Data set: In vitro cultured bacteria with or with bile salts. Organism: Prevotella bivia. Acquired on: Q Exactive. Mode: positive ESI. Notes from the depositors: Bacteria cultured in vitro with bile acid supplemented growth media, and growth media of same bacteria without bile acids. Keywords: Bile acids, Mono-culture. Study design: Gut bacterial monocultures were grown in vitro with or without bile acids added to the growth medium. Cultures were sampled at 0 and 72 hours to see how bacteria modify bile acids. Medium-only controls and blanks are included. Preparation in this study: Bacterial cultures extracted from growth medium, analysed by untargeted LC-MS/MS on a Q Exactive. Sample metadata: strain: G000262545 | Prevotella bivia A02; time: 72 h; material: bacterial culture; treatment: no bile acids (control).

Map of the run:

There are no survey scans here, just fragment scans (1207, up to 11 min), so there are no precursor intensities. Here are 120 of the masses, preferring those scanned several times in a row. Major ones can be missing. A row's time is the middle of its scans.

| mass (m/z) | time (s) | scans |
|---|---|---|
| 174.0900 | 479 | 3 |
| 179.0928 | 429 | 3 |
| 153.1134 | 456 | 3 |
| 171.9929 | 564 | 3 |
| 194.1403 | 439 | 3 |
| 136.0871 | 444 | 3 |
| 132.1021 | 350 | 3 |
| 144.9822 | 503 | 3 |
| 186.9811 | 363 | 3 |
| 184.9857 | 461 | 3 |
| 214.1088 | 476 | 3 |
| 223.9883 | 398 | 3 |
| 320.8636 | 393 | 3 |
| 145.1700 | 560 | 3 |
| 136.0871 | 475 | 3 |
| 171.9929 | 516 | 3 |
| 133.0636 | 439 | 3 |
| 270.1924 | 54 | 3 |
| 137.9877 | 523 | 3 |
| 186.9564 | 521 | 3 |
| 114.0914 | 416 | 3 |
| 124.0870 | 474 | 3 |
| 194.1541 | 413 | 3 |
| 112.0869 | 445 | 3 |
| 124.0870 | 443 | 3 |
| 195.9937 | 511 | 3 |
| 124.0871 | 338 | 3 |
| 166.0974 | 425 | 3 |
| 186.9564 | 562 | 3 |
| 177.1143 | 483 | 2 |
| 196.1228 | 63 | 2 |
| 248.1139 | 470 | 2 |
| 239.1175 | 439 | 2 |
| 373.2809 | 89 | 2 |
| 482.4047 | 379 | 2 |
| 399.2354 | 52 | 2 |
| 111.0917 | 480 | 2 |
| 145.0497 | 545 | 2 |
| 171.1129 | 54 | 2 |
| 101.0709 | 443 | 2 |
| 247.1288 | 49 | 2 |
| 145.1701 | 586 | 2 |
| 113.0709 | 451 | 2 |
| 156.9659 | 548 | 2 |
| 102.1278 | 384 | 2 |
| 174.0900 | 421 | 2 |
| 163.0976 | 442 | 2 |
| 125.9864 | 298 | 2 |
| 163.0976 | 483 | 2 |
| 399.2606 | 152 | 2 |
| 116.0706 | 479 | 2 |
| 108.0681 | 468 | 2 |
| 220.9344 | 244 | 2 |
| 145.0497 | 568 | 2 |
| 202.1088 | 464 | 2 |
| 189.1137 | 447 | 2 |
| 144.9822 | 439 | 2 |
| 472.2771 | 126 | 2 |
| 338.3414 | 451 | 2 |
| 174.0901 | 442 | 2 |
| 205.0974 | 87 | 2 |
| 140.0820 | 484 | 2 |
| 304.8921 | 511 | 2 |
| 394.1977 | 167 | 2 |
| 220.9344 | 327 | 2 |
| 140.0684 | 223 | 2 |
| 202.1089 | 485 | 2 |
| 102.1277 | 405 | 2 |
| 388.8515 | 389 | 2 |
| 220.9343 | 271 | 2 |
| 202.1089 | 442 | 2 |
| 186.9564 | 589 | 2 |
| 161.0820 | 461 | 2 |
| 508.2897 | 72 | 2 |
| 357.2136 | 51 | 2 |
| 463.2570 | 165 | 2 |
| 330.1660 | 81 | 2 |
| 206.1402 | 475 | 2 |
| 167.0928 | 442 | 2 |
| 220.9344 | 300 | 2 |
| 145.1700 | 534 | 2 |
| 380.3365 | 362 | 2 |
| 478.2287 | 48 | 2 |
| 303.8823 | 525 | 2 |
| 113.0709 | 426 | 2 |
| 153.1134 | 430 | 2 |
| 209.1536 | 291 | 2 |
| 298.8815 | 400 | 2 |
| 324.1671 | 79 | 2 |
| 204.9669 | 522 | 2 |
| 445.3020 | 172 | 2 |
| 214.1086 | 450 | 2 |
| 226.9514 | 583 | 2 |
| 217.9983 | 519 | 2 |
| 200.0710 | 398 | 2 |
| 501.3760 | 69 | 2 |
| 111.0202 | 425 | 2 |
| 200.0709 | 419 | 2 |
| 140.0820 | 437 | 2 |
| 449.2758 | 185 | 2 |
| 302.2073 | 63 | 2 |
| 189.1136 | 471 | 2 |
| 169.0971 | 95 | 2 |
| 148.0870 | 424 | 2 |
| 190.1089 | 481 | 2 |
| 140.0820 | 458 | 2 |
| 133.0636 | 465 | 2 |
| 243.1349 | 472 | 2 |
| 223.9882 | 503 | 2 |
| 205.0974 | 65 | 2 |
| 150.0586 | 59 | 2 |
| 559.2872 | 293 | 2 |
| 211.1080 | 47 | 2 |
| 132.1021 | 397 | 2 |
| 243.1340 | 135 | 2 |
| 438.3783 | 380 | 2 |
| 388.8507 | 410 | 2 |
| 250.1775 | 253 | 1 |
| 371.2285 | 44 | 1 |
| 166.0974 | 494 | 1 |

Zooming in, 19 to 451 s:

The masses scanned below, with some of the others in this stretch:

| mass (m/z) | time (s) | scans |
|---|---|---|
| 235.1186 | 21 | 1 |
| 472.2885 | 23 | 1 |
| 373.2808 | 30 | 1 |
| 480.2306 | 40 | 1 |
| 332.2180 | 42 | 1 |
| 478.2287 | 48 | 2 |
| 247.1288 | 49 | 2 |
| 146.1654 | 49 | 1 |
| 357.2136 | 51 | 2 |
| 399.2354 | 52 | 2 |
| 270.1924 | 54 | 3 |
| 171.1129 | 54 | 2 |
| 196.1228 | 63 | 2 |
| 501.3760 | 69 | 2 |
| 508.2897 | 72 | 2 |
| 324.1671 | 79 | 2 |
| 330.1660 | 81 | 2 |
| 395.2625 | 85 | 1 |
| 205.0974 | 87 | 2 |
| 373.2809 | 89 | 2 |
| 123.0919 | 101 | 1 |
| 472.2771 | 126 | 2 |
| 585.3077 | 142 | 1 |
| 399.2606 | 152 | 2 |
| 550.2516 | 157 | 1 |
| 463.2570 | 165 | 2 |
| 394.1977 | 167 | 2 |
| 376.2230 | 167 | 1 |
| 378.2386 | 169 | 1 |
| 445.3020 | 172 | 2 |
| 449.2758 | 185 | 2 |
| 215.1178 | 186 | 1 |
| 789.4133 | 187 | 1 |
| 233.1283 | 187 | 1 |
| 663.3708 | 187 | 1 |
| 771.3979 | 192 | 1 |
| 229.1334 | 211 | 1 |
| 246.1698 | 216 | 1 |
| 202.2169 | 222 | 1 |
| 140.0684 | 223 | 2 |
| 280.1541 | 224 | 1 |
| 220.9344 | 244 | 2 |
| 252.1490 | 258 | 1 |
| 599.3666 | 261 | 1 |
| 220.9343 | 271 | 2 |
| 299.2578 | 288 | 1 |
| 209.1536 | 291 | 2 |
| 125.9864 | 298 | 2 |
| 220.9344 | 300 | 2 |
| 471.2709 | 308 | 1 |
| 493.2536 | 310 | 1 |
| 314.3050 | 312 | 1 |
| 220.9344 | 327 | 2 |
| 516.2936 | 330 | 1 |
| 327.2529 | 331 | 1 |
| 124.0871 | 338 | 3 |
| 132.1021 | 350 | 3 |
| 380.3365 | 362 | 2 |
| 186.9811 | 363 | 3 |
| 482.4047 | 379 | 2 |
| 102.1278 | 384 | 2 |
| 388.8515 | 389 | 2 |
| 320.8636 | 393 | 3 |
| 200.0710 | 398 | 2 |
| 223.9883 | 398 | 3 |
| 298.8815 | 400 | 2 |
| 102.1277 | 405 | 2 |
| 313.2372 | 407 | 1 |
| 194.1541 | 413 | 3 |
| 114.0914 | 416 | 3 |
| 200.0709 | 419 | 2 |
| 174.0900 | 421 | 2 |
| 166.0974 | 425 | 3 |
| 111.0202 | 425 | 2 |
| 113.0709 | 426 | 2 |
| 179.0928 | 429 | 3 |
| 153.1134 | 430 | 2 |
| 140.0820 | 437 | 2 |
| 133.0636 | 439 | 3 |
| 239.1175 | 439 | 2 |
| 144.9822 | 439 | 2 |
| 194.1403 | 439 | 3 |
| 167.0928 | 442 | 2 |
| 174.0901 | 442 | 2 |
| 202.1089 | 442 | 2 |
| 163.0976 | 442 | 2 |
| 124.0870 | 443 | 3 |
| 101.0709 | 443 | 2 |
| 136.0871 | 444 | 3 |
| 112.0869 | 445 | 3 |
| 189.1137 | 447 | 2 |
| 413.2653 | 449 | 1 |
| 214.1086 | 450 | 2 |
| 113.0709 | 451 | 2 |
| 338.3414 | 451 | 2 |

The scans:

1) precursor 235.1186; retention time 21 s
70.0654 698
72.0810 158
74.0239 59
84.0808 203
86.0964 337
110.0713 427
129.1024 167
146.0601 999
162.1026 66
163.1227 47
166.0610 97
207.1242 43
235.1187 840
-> Composition C11H15N4O2+; not identified further. Class: Carboxylic acids and derivatives. A better scan would help confirm this.
Annotated peaks:
m/z 70.0654 C4H8N+ (loss of C7H7N3O2)
m/z 72.0810 C4H10N+ (loss of C7H5N3O2)
m/z 74.0239 C2H4NO2+ (loss of C9H11N3)
m/z 84.0808 C5H10N+ (loss of C6H5N3O2)
m/z 86.0964 C5H12N+ (loss of C6H3N3O2)
m/z 110.0713 C5H8N3+ (loss of C6H7NO2)
m/z 146.0601 C9H8NO+ (loss of C2H7N3O)
m/z 162.1026 C9H12N3+ (loss of C2H3NO2)
m/z 163.1227 C10H15N2+ (loss of CN2O2)
m/z 166.0610 C7H8N3O2+ (loss of C4H7N)
m/z 207.1242 C10H15N4O+ (loss of CO)
m/z 235.1187 precursor

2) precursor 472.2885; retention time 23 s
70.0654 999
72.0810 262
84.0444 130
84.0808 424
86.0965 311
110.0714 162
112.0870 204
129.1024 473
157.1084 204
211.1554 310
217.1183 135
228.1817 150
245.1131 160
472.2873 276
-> Ion C20H38N7O6+, likely [M+H]+ of C20H37N7O6; structure open.
Structure candidates for C20H37N7O6 [M+H]+, most likely first:
CC(C)C(NC(=O)C(N)CCCNC(=N)N)C(=O)N1CCCC1C(=O)NC(C(=O)O)C(C)O (in silico), p=14%
other, p=86%
Annotated peaks:
m/z 70.0654 C4H8N+
m/z 72.0810 C4H10N+
m/z 84.0444 C4H6NO+
m/z 84.0808 C5H10N+
m/z 86.0965 C5H12N+
m/z 110.0714 C5H8N3+
m/z 112.0870 C5H10N3+
m/z 129.1024 C6H13N2O+
m/z 157.1084 C6H13N4O+
m/z 211.1554 C10H19N4O+
m/z 217.1183 C9H17N2O4+
m/z 228.1817 C10H22N5O+
m/z 245.1131 C10H17N2O5+
m/z 472.2873 precursor

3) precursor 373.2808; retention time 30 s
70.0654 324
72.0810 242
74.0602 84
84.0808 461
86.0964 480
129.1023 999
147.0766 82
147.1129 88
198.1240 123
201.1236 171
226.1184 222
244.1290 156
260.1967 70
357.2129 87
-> Tentatively Lys-Ile-Leu, CCC(C)C(NC(=O)C(N)CCCCN)C(=O)NC(CC(C)C)C(=O)O or a related isomer (C18H36N4O4, [M+H]+). Class: Polypeptides.
Annotated peaks:
m/z 70.0654 C4H8N+
m/z 72.0810 C4H10N+
m/z 74.0602 C3H8NO+
m/z 84.0808 C5H10N+
m/z 86.0964 C5H12N+
m/z 129.1023 C6H13N2O+
m/z 147.0766 C5H11N2O3+
m/z 147.1129 C6H15N2O2+
m/z 198.1240 C9H16N3O2+ (loss of C9H21NO2)
m/z 201.1236 C9H17N2O3+ (loss of C9H20N2O)
m/z 244.1290 C10H18N3O4+ (loss of C8H19N)
m/z 260.1967 C12H26N3O3+ (loss of C6H11NO)

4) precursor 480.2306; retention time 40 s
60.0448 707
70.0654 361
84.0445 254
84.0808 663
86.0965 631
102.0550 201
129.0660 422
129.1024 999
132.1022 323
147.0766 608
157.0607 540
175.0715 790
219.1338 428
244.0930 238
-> Tentative composition C18H34N5O10+. This ion alone may not settle the call.
Annotated peaks:
m/z 60.0448 C2H6NO+
m/z 70.0654 C4H8N+
m/z 84.0445 C4H6NO+
m/z 84.0808 C5H10N+
m/z 86.0965 C5H12N+
m/z 102.0550 C4H8NO2+
m/z 129.0660 C5H9N2O2+
m/z 129.1024 C6H13N2O+
m/z 132.1022 C6H14NO2+
m/z 147.0766 C5H11N2O3+
m/z 157.0607 C6H9N2O3+
m/z 175.0715 C6H11N2O4+
m/z 219.1338 C9H19N2O4+
m/z 244.0930 C9H14N3O5+

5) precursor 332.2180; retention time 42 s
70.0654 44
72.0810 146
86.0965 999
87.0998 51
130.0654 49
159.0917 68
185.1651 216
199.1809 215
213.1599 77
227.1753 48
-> Ion C15H30N3O5+, likely [M+H]+ of C15H29N3O5; structure open. Class: Polypeptides.
Structure candidates for C15H29N3O5 [M+H]+, most likely first:
Ile-Ile-Ser, CCC(C)C(N)C(=O)NC(C(=O)NC(CO)C(=O)O)C(C)CC, p=9%
Ile-Leu-Ser, CCC(C)C(N)C(=O)NC(CC(C)C)C(=O)NC(CO)C(=O)O, p=8%
Leu-Ile-Ser, CCC(C)C(NC(=O)C(N)CC(C)C)C(=O)NC(CO)C(=O)O, p=7%
Leu-Leu-Ser, CC(C)CC(N)C(=O)NC(CC(C)C)C(=O)NC(CO)C(=O)O, p=5%
other, p=71%
Annotated peaks:
m/z 70.0654 C4H8N+
m/z 72.0810 C4H10N+
m/z 86.0965 C5H12N+
m/z 130.0654 C9H8N+
m/z 159.0917 C10H11N2+
m/z 185.1651 C10H21N2O+ (loss of C5H9NO4)
m/z 199.1809 C11H23N2O+ (loss of C4H7NO4)
m/z 213.1599 C11H21N2O2+ (loss of C4H9NO3)
m/z 227.1753 C12H23N2O2+ (loss of C3H7NO3)

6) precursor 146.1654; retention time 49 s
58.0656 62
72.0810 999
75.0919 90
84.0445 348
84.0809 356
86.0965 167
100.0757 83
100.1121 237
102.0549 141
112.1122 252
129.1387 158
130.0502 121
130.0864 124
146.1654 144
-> [M+H]+ of C7H19N3; best candidate, uncertain: spermidine, NCCCCNCCCN. Class: Organonitrogen compounds.
Structure candidates for C7H19N3 [M+H]+, most likely first:
spermidine, NCCCCNCCCN, p=63%
other, p=37%
Annotated peaks:
m/z 58.0656 C3H8N+ (loss of C4H12N2)
m/z 72.0810 C4H10N+ (loss of C3H10N2)
m/z 75.0919 C3H11N2+ (loss of C4H9N)
m/z 86.0965 C5H12N+ (loss of C2H8N2)
m/z 100.1121 C6H14N+ (loss of CH6N2)
m/z 129.1387 C7H17N2+ (loss of NH3)
m/z 146.1654 precursor

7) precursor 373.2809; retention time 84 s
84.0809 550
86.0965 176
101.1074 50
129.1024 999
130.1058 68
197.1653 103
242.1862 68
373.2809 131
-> Tentatively Leu-Lys-Leu, CC(C)CC(N)C(=O)NC(CCCCN)C(=O)NC(CC(C)C)C(=O)O or a related isomer (C18H36N4O4, [M+H]+). Class: Polypeptides.
Annotated peaks:
m/z 84.0809 C5H10N+
m/z 86.0965 C5H12N+
m/z 101.1074 C5H13N2+
m/z 129.1024 C6H13N2O+
m/z 197.1653 C11H21N2O+ (loss of C7H16N2O3)
m/z 242.1862 C12H24N3O2+ (loss of C6H13NO2)
m/z 373.2809 precursor

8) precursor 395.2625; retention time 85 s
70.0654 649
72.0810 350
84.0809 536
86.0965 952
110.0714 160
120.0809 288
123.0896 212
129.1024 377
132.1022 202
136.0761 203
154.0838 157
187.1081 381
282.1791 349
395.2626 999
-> Elutes with scan 7, and the two masses fit one molecule, C18H36N4O4, as [M+H]+ there and [M+Na]+ here. So this ion is probably C18H36N4NaO4+.
Annotated peaks:
m/z 70.0654 C4H8N+
m/z 72.0810 C4H10N+
m/z 84.0809 C5H10N+
m/z 86.0965 C5H12N+
m/z 110.0714 C5H8N3+
m/z 120.0809 C8H10N+
m/z 123.0896 C5H12N2Na+
m/z 129.1024 C6H13N2O+
m/z 132.1022 C6H14NO2+
m/z 136.0761 C8H10NO+
m/z 154.0838 C6H13NNaO2+
m/z 187.1081 C8H15N2O3+
m/z 282.1791 C12H25N3NaO3+ (loss of C6H11NO)
m/z 395.2626 precursor

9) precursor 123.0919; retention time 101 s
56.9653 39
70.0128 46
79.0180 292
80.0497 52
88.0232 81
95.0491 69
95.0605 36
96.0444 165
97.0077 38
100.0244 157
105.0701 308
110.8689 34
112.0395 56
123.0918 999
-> Tentative composition C7H11N2+. The call may need more than this one scan.

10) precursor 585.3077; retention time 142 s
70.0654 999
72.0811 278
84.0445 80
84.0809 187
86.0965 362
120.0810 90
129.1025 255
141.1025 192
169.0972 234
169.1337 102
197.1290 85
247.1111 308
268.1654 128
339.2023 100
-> Low-mass fragments fit 169.1337 C9H17N2O+, 169.0972 C8H13N2O2+, 141.1025 C7H13N2O+, 129.1025 C6H13N2O+, 120.0810 C8H10N+, 86.0965 C5H12N+, 84.0809 C5H10N+, 84.0445 C4H6NO+, 72.0811 C4H10N+, 70.0654 C4H8N+. Possible markers: 86.0965 (leucine or isoleucine immonium), 84.0809 (lysine or pipecolate immonium), 70.0654 (proline immonium). No formula scored well. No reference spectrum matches.

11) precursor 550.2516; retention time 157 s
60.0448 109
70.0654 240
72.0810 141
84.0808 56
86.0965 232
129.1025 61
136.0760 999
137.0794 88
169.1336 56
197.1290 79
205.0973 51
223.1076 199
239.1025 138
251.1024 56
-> Ion C25H36N5O9+, likely [M+H]+ of C25H35N5O9; structure open. Class: Polypeptides.
Structure candidates for C25H35N5O9 [M+H]+, most likely first:
CC(C)CC(NC(=O)C1CCC(=O)N1)C(=O)NC(CO)C(=O)NC(Cc1ccc(O)cc1)C(=O)NCC(=O)O (in silico), p=12%
CCC(C)C(NC(=O)C1CCC(=O)N1)C(=O)NC(CO)C(=O)NC(Cc1ccc(O)cc1)C(=O)NCC(=O)O (in silico), p=4%
other, p=84%
Annotated peaks:
m/z 60.0448 C2H6NO+
m/z 70.0654 C4H8N+
m/z 72.0810 C4H10N+
m/z 84.0808 C5H10N+
m/z 86.0965 C5H12N+
m/z 129.1025 C6H13N2O+
m/z 136.0760 C8H10NO+
m/z 169.1336 C9H17N2O+
m/z 197.1290 C10H17N2O2+
m/z 205.0973 C11H13N2O2+
m/z 223.1076 C11H15N2O3+
m/z 239.1025 C11H15N2O4+
m/z 251.1024 C12H15N2O4+

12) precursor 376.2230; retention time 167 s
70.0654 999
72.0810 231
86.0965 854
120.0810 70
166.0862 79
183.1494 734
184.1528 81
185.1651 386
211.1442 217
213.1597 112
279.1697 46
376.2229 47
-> Level 3: related to the [M+H]+ ion of Pro-ile, CCC(C)C(NC(=O)C1CCCN1)C(=O)O, with +C9H9NO (+147.0684 Da). So [M+H]+ of C20H29N3O4. The link is tentative.
Annotated peaks:
m/z 70.0654 C4H8N+
m/z 72.0810 C4H10N+
m/z 86.0965 C5H12N+
m/z 120.0810 C8H10N+
m/z 183.1494 C10H19N2O+ (loss of C10H11NO3)
m/z 185.1651 C10H21N2O+ (loss of C10H9NO3)
m/z 279.1697 C15H23N2O3+ (loss of C5H7NO)
m/z 376.2229 precursor

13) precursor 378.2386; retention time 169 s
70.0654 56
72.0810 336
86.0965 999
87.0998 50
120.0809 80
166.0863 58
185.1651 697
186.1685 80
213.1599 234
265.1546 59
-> Ion C20H32N3O4+, likely [M+H]+ of C20H31N3O4; structure open. Class: Polypeptides.
Structure candidates for C20H31N3O4 [M+H]+, most likely first:
Ile-Val-Phe, CCC(C)C(N)C(=O)NC(C(=O)NC(Cc1ccccc1)C(=O)O)C(C)C, p=44%
Leu-Val-Phe, CC(C)CC(N)C(=O)NC(C(=O)NC(Cc1ccccc1)C(=O)O)C(C)C, p=4%
Val-Ile-Phe, CCC(C)C(NC(=O)C(N)C(C)C)C(=O)NC(Cc1ccccc1)C(=O)O, p=3%
other, p=49%
Annotated peaks:
m/z 70.0654 C4H8N+
m/z 72.0810 C4H10N+
m/z 86.0965 C5H12N+
m/z 120.0809 C8H10N+
m/z 166.0863 C9H12NO2+
m/z 185.1651 C10H21N2O+ (loss of C10H11NO3)
m/z 213.1599 C11H21N2O2+ (loss of C9H11NO2)
m/z 265.1546 C14H21N2O3+ (loss of C6H11NO)

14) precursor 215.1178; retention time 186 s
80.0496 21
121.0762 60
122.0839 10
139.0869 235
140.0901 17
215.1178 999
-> Composition C13H15N2O+; not identified further.
Annotated peaks:
m/z 80.0496 C5H6N+ (loss of C8H9NO)
m/z 121.0762 C7H9N2+ (loss of C6H6O)
m/z 139.0869 C7H11N2O+ (loss of C6H4)
m/z 215.1178 precursor

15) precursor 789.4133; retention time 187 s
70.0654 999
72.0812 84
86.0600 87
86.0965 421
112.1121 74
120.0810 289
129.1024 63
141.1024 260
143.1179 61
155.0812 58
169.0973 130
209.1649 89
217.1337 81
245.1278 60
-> Tentative composition C37H57N8O11+.
Annotated peaks:
m/z 70.0654 C4H8N+
m/z 72.0812 C4H10N+
m/z 86.0600 C4H8NO+
m/z 86.0965 C5H12N+
m/z 112.1121 C7H14N+
m/z 120.0810 C8H10N+
m/z 129.1024 C6H13N2O+
m/z 141.1024 C7H13N2O+
m/z 143.1179 C7H15N2O+
m/z 155.0812 C7H11N2O2+
m/z 169.0973 C8H13N2O2+
m/z 209.1649 C12H21N2O+
m/z 217.1337 C13H17N2O+
m/z 245.1278 C14H17N2O2+

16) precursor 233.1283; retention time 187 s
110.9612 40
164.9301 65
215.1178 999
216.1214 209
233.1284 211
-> Ion C13H17N2O2+, likely [M+H]+ of C13H16N2O2; structure open.
Annotated peaks:
m/z 215.1178 C13H15N2O+ (loss of H2O)
m/z 233.1284 precursor

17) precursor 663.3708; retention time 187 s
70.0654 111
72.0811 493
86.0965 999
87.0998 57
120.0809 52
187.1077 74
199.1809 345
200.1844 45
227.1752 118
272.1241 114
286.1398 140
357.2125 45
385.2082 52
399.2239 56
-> Ion C32H51N6O9+, likely [M+H]+ of C32H50N6O9; structure open.
Annotated peaks:
m/z 70.0654 C4H8N+
m/z 72.0811 C4H10N+
m/z 86.0965 C5H12N+
m/z 120.0809 C8H10N+
m/z 187.1077 C8H15N2O3+
m/z 199.1809 C11H23N2O+
m/z 227.1752 C12H23N2O2+
m/z 272.1241 C11H18N3O5+
m/z 286.1398 C12H20N3O5+
m/z 385.2082 C17H29N4O6+
m/z 399.2239 C18H31N4O6+

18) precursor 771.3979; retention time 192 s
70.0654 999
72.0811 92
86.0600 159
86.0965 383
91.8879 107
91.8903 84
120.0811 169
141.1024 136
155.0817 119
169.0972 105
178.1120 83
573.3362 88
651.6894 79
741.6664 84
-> Low-mass fragments fit 169.0972 C8H13N2O2+, 155.0817 C7H11N2O2+, 141.1024 C7H13N2O+, 120.0811 C8H10N+, 86.0965 C5H12N+, 86.0600 C4H8NO+, 72.0811 C4H10N+, 70.0654 C4H8N+. Possible markers: 120.0811 (phenylalanine immonium), 86.0965 (leucine or isoleucine immonium), 70.0654 (proline immonium). No formula scored well. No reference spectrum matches.

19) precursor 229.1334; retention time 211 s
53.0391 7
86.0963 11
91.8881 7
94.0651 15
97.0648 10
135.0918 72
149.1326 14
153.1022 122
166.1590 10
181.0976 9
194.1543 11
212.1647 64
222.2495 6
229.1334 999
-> Ion C14H17N2O+, likely [M+H]+ of C14H16N2O; structure open.
Annotated peaks:
m/z 53.0391 C4H5+ (loss of C10H12N2O)
m/z 86.0963 C5H12N+ (loss of C9H5NO)
m/z 94.0651 C6H8N+ (loss of C8H9NO)
m/z 97.0648 C6H9O+ (loss of C8H8N2)
m/z 135.0918 C8H11N2+ (loss of C6H6O)
m/z 153.1022 C8H13N2O+ (loss of C6H4)
m/z 229.1334 precursor

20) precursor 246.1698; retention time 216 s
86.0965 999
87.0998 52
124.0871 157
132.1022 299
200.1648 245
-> Composition C12H24NO4+; not identified further. Class: Carboxylic acids and derivatives.
Annotated peaks:
m/z 86.0965 C5H12N+ (loss of C7H12O4)
m/z 132.1022 C6H14NO2+ (loss of C6H10O2)
m/z 200.1648 C11H22NO2+ (loss of CH2O2)

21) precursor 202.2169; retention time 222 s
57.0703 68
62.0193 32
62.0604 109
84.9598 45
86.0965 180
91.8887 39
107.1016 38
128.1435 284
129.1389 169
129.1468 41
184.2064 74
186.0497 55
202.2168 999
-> Ion C12H28NO+, likely [M+H]+ of C12H27NO; structure open.
Annotated peaks:
m/z 57.0703 C4H9+ (loss of C8H19NO)
m/z 62.0604 C2H8NO+ (loss of C10H20)
m/z 86.0965 C5H12N+ (loss of C7H16O)
m/z 128.1435 C8H18N+ (loss of C4H10O)
m/z 184.2064 C12H26N+ (loss of H2O)
m/z 202.2168 precursor

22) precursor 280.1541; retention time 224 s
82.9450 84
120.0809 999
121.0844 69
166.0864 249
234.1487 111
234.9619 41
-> Composition C15H22NO4+; not identified further. Class: Carboxylic acids and derivatives.
Annotated peaks:
m/z 120.0809 C8H10N+ (loss of C7H12O4)
m/z 166.0864 C9H12NO2+ (loss of C6H10O2)
m/z 234.1487 C14H20NO2+ (loss of CH2O2)

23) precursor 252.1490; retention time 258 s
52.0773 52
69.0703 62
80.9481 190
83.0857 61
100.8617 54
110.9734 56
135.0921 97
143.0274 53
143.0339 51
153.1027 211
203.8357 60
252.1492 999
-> Low-mass fragments fit 135.0921 C8H11N2+, 83.0857 C6H11+, 69.0703 C5H9+. No formula scored well. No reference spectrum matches.

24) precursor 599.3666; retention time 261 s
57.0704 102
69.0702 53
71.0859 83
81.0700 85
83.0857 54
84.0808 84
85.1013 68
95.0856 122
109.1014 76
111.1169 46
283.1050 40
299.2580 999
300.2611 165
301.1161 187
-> Low-mass fragments fit 109.1014 C8H13+, 95.0856 C7H11+, 85.1013 C6H13+, 84.0808 C5H10N+, 83.0857 C6H11+, 81.0700 C6H9+, 71.0859 C5H11+, 69.0702 C5H9+, 57.0704 C4H9+. No formula scored well. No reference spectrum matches.

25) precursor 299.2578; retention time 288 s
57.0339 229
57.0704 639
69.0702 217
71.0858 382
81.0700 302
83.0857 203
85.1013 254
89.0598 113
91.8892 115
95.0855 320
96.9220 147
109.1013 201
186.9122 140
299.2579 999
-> Composition C18H35O3+; not identified further. Class: Glycerolipids.
Annotated peaks:
m/z 57.0339 C3H5O+
m/z 57.0704 C4H9+
m/z 69.0702 C5H9+
m/z 71.0858 C5H11+
m/z 81.0700 C6H9+
m/z 83.0857 C6H11+
m/z 85.1013 C6H13+
m/z 95.0855 C7H11+
m/z 109.1013 C8H13+ (loss of C10H22O3)
m/z 299.2579 precursor

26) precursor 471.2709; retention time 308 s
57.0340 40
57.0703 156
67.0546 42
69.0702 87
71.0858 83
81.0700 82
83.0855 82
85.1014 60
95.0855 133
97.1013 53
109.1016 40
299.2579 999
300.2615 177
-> [M+H]+ of LPG 15:0, C21H43O9P.
Annotated peaks:
m/z 57.0340 C3H5O+
m/z 57.0703 C4H9+
m/z 67.0546 C5H7+
m/z 69.0702 C5H9+
m/z 71.0858 C5H11+
m/z 81.0700 C6H9+
m/z 83.0855 C6H11+
m/z 85.1014 C6H13+
m/z 95.0855 C7H11+
m/z 97.1013 C7H13+
m/z 109.1016 C8H13+
m/z 299.2579 C18H35O3+ (loss of C3H9O6P)

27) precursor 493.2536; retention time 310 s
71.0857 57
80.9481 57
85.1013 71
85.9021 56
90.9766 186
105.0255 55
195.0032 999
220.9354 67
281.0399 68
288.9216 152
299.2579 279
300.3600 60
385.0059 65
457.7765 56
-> Elutes with scan 26, and together they fit one molecule, C21H43O9P, as [M+H]+ there and [M+Na]+ here. Tentatively the lipid LPG 15:0 (C21H43O9P, [M+Na]+).
Annotated peaks:
m/z 71.0857 C5H11+
m/z 85.1013 C6H13+
m/z 195.0032 C3H9NaO6P+
m/z 281.0399 C7H15NaO8P+
m/z 299.2579 C18H35O3+ (loss of C3H8NaO6P)

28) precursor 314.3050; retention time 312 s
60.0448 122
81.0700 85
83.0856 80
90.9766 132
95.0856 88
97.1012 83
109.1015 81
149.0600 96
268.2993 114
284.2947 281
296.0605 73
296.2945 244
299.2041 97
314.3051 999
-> Composition C19H40NO2+; not identified further.
Structure candidates for C19H39NO2 [M+H]+, most likely first:
N-(hydroxymethyl)octadecanamide, CCCCCCCCCCCCCCCCCC(=O)NCO, p=10%
other, p=90%
Annotated peaks:
m/z 60.0448 C2H6NO+
m/z 81.0700 C6H9+
m/z 83.0856 C6H11+
m/z 95.0856 C7H11+
m/z 97.1012 C7H13+
m/z 109.1015 C8H13+
m/z 268.2993 C18H38N+ (loss of CH2O2)
m/z 284.2947 C18H38NO+ (loss of CH2O)
m/z 296.2945 C19H38NO+ (loss of H2O)
m/z 314.3051 precursor

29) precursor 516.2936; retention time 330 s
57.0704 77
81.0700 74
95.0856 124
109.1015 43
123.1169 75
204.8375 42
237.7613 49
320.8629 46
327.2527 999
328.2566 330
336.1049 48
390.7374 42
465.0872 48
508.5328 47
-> Tentative composition C22H47NO10P+.
Annotated peaks:
m/z 57.0704 C4H9+
m/z 81.0700 C6H9+
m/z 95.0856 C7H11+
m/z 109.1015 C8H13+
m/z 123.1169 C9H15+
m/z 327.2527 C19H35O4+
m/z 336.1049 C9H23NO10P+ (loss of C13H24)

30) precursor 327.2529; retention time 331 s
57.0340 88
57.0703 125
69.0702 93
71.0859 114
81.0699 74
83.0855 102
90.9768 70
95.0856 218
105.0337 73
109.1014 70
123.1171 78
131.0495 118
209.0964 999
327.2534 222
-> Tentative composition C19H35O4+. Much of the strong signal is not assigned to this ion.

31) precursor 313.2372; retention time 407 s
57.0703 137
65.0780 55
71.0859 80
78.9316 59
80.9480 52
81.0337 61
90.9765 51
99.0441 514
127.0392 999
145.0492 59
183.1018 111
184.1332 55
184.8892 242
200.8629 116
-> Ion C18H33O4+, likely [M+H]+ of C18H32O4; structure open. A better scan would help confirm this.
Annotated peaks:
m/z 57.0703 C4H9+
m/z 71.0859 C5H11+
m/z 81.0337 C5H5O+
m/z 99.0441 C5H7O2+
m/z 127.0392 C6H7O3+ (loss of C12H26O)
m/z 145.0492 C6H9O4+ (loss of C12H24)
m/z 183.1018 C10H15O3+ (loss of C8H18O)

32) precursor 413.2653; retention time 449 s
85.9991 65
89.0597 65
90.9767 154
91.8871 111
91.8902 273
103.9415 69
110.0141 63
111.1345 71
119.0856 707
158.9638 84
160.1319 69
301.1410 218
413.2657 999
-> Ion C24H38NaO4+, likely [M+Na]+ of C24H38O4; structure open. Class: Benzene and substituted derivatives. A better scan would help confirm this.
Annotated peaks:
m/z 119.0856 C9H11+
m/z 301.1410 C16H22NaO4+ (loss of C8H16)
m/z 413.2657 precursor

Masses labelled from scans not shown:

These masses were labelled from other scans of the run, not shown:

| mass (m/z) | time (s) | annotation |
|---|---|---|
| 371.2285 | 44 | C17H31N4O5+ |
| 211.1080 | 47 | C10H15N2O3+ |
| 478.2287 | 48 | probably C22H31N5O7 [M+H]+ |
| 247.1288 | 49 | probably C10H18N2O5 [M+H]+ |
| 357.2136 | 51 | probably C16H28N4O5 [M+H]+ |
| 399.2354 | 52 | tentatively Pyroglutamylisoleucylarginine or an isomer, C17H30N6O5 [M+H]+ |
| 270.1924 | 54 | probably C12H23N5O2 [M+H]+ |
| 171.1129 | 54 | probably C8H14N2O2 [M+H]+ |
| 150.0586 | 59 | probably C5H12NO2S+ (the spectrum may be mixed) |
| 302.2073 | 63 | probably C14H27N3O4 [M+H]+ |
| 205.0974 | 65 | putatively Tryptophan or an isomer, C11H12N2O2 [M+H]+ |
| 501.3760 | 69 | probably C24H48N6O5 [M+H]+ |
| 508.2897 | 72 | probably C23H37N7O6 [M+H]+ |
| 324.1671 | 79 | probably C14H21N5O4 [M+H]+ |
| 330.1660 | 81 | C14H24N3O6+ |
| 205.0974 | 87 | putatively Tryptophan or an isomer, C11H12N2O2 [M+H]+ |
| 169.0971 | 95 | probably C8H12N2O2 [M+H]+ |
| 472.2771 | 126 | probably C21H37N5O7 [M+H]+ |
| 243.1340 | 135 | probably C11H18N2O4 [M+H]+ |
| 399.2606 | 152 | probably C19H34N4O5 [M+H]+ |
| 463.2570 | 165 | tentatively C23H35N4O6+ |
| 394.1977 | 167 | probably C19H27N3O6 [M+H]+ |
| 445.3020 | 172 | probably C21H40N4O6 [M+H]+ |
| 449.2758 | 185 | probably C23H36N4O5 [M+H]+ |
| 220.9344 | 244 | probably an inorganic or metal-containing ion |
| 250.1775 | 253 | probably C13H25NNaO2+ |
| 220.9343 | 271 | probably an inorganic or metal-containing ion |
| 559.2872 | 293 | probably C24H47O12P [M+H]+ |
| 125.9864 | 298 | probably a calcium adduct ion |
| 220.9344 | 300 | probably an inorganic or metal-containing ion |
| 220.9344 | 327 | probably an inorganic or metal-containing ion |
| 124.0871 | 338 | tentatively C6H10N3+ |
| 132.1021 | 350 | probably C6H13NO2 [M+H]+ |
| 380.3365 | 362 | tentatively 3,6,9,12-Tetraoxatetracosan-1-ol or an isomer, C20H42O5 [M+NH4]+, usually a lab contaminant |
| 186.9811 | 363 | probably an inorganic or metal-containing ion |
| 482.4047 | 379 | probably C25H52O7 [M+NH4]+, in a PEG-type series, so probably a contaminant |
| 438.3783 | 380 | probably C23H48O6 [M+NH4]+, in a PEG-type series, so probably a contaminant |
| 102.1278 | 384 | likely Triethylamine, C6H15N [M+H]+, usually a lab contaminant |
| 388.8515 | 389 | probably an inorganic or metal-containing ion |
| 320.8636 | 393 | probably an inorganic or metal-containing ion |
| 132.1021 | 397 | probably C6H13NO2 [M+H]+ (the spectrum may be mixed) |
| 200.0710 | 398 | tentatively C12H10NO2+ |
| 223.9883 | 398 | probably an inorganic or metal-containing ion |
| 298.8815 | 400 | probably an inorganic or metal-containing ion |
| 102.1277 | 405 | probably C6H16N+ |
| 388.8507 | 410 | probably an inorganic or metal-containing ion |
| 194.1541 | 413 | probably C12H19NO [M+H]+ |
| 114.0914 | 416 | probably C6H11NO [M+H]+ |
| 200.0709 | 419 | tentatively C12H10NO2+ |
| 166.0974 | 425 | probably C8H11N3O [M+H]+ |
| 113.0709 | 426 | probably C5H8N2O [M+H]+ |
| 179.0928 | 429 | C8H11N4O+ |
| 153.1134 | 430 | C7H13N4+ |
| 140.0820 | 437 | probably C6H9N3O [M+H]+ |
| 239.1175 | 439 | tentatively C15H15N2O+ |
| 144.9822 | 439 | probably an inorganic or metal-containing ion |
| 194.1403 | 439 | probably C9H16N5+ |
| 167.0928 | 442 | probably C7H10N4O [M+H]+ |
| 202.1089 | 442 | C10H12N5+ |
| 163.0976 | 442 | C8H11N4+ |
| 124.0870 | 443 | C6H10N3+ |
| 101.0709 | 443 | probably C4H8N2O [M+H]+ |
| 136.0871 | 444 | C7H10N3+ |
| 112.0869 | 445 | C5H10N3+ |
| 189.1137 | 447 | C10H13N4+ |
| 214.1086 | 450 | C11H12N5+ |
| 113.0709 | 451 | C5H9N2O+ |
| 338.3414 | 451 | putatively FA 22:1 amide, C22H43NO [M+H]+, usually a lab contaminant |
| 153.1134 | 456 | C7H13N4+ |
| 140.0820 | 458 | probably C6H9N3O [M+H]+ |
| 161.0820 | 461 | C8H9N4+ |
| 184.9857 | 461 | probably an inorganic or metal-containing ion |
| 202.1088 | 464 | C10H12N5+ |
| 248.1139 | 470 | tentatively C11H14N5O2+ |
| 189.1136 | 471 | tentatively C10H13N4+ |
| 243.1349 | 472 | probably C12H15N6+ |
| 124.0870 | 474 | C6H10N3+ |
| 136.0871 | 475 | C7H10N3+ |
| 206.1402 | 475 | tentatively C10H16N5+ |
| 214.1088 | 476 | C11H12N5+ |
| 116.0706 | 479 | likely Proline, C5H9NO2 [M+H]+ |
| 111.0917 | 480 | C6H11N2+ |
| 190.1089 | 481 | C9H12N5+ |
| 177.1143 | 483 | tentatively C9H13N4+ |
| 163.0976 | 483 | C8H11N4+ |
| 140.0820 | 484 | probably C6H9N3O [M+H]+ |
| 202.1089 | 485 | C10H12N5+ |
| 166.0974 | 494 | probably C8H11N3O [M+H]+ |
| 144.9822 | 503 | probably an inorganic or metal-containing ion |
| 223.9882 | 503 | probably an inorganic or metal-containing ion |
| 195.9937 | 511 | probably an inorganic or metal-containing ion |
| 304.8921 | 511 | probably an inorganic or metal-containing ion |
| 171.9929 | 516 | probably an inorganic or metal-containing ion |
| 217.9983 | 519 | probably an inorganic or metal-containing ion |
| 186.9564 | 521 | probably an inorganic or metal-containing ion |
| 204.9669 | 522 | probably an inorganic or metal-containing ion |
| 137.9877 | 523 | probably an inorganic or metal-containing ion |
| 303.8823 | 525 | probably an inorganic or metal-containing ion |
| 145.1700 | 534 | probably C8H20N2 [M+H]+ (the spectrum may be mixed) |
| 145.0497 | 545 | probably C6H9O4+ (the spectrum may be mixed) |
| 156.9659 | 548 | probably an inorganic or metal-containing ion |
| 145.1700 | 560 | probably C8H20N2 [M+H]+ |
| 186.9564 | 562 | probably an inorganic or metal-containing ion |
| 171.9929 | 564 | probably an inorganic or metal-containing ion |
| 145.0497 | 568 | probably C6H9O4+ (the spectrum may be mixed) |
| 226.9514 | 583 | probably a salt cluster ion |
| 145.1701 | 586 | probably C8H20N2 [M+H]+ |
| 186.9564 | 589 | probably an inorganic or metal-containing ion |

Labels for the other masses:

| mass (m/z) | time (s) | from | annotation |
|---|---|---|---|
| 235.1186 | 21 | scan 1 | probably C11H15N4O2+ |
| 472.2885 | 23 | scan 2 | probably C20H37N7O6 [M+H]+ |
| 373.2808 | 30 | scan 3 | tentatively Lys-Ile-Leu or an isomer, C18H36N4O4 [M+H]+ |
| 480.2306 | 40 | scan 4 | tentatively C18H34N5O10+ |
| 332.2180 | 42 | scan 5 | probably C15H29N3O5 [M+H]+ |
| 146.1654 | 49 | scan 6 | tentatively spermidine, C7H19N3 [M+H]+ |
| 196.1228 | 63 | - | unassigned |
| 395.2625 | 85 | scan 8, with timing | probably [M+Na]+ of the molecule that gives 373.2809 (tentatively Leu-Lys-Leu or an isomer) |
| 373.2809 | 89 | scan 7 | tentatively Leu-Lys-Leu or an isomer, C18H36N4O4 [M+H]+ |
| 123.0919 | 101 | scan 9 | tentatively C7H11N2+ |
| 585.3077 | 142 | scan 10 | unassigned |
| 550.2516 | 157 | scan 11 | probably C25H35N5O9 [M+H]+ |
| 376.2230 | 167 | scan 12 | probably C20H29N3O4 [M+H]+ |
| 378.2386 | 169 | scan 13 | probably C20H31N3O4 [M+H]+ |
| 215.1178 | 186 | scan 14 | C13H15N2O+ |
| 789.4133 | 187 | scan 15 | tentatively C37H57N8O11+ |
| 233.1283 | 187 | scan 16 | probably C13H16N2O2 [M+H]+ |
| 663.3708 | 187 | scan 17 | probably C32H50N6O9 [M+H]+ |
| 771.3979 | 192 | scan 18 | unassigned |
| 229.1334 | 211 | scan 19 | probably C14H16N2O [M+H]+ |
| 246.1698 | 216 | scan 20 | C12H24NO4+ |
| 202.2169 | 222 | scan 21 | probably C12H27NO [M+H]+ |
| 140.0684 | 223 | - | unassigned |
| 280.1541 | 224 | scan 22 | C15H22NO4+ |
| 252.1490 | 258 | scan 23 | unassigned |
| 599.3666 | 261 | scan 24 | unassigned |
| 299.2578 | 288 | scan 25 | C18H35O3+ |
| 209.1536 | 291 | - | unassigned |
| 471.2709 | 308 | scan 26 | LPG 15:0, C21H43O9P [M+H]+ |
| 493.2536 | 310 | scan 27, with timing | probably [M+Na]+ of the molecule that gives 471.2709 (LPG 15:0) |
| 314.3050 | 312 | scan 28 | C19H40NO2+ |
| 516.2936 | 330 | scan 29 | tentatively C22H47NO10P+ |
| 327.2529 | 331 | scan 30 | tentatively C19H35O4+ (the spectrum may be mixed) |
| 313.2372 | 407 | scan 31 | probably C18H32O4 [M+H]+ |
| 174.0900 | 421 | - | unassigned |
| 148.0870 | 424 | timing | probably [M+H-H2O]+ of the molecule that gives 166.0974 (C8H11N3O) |
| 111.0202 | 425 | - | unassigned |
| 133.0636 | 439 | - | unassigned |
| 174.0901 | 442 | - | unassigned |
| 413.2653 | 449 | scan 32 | probably C24H38O4 [M+Na]+ |
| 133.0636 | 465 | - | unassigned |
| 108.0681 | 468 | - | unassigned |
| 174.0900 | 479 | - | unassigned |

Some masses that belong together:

- At 89 s, 2 masses probably come from one molecule, tentatively Leu-Lys-Leu or an isomer (C18H36N4O4): 373.2809 [M+H]+ and 395.2625 [M+Na]+.
- At 308 s, 2 masses probably come from one molecule, LPG 15:0 (C21H43O9P): 471.2709 [M+H]+ and 493.2536 [M+Na]+.
- At 425 s, 2 masses probably come from one molecule, C8H11N3O: 166.0974 [M+H]+ and 148.0870 [M+H-H2O]+.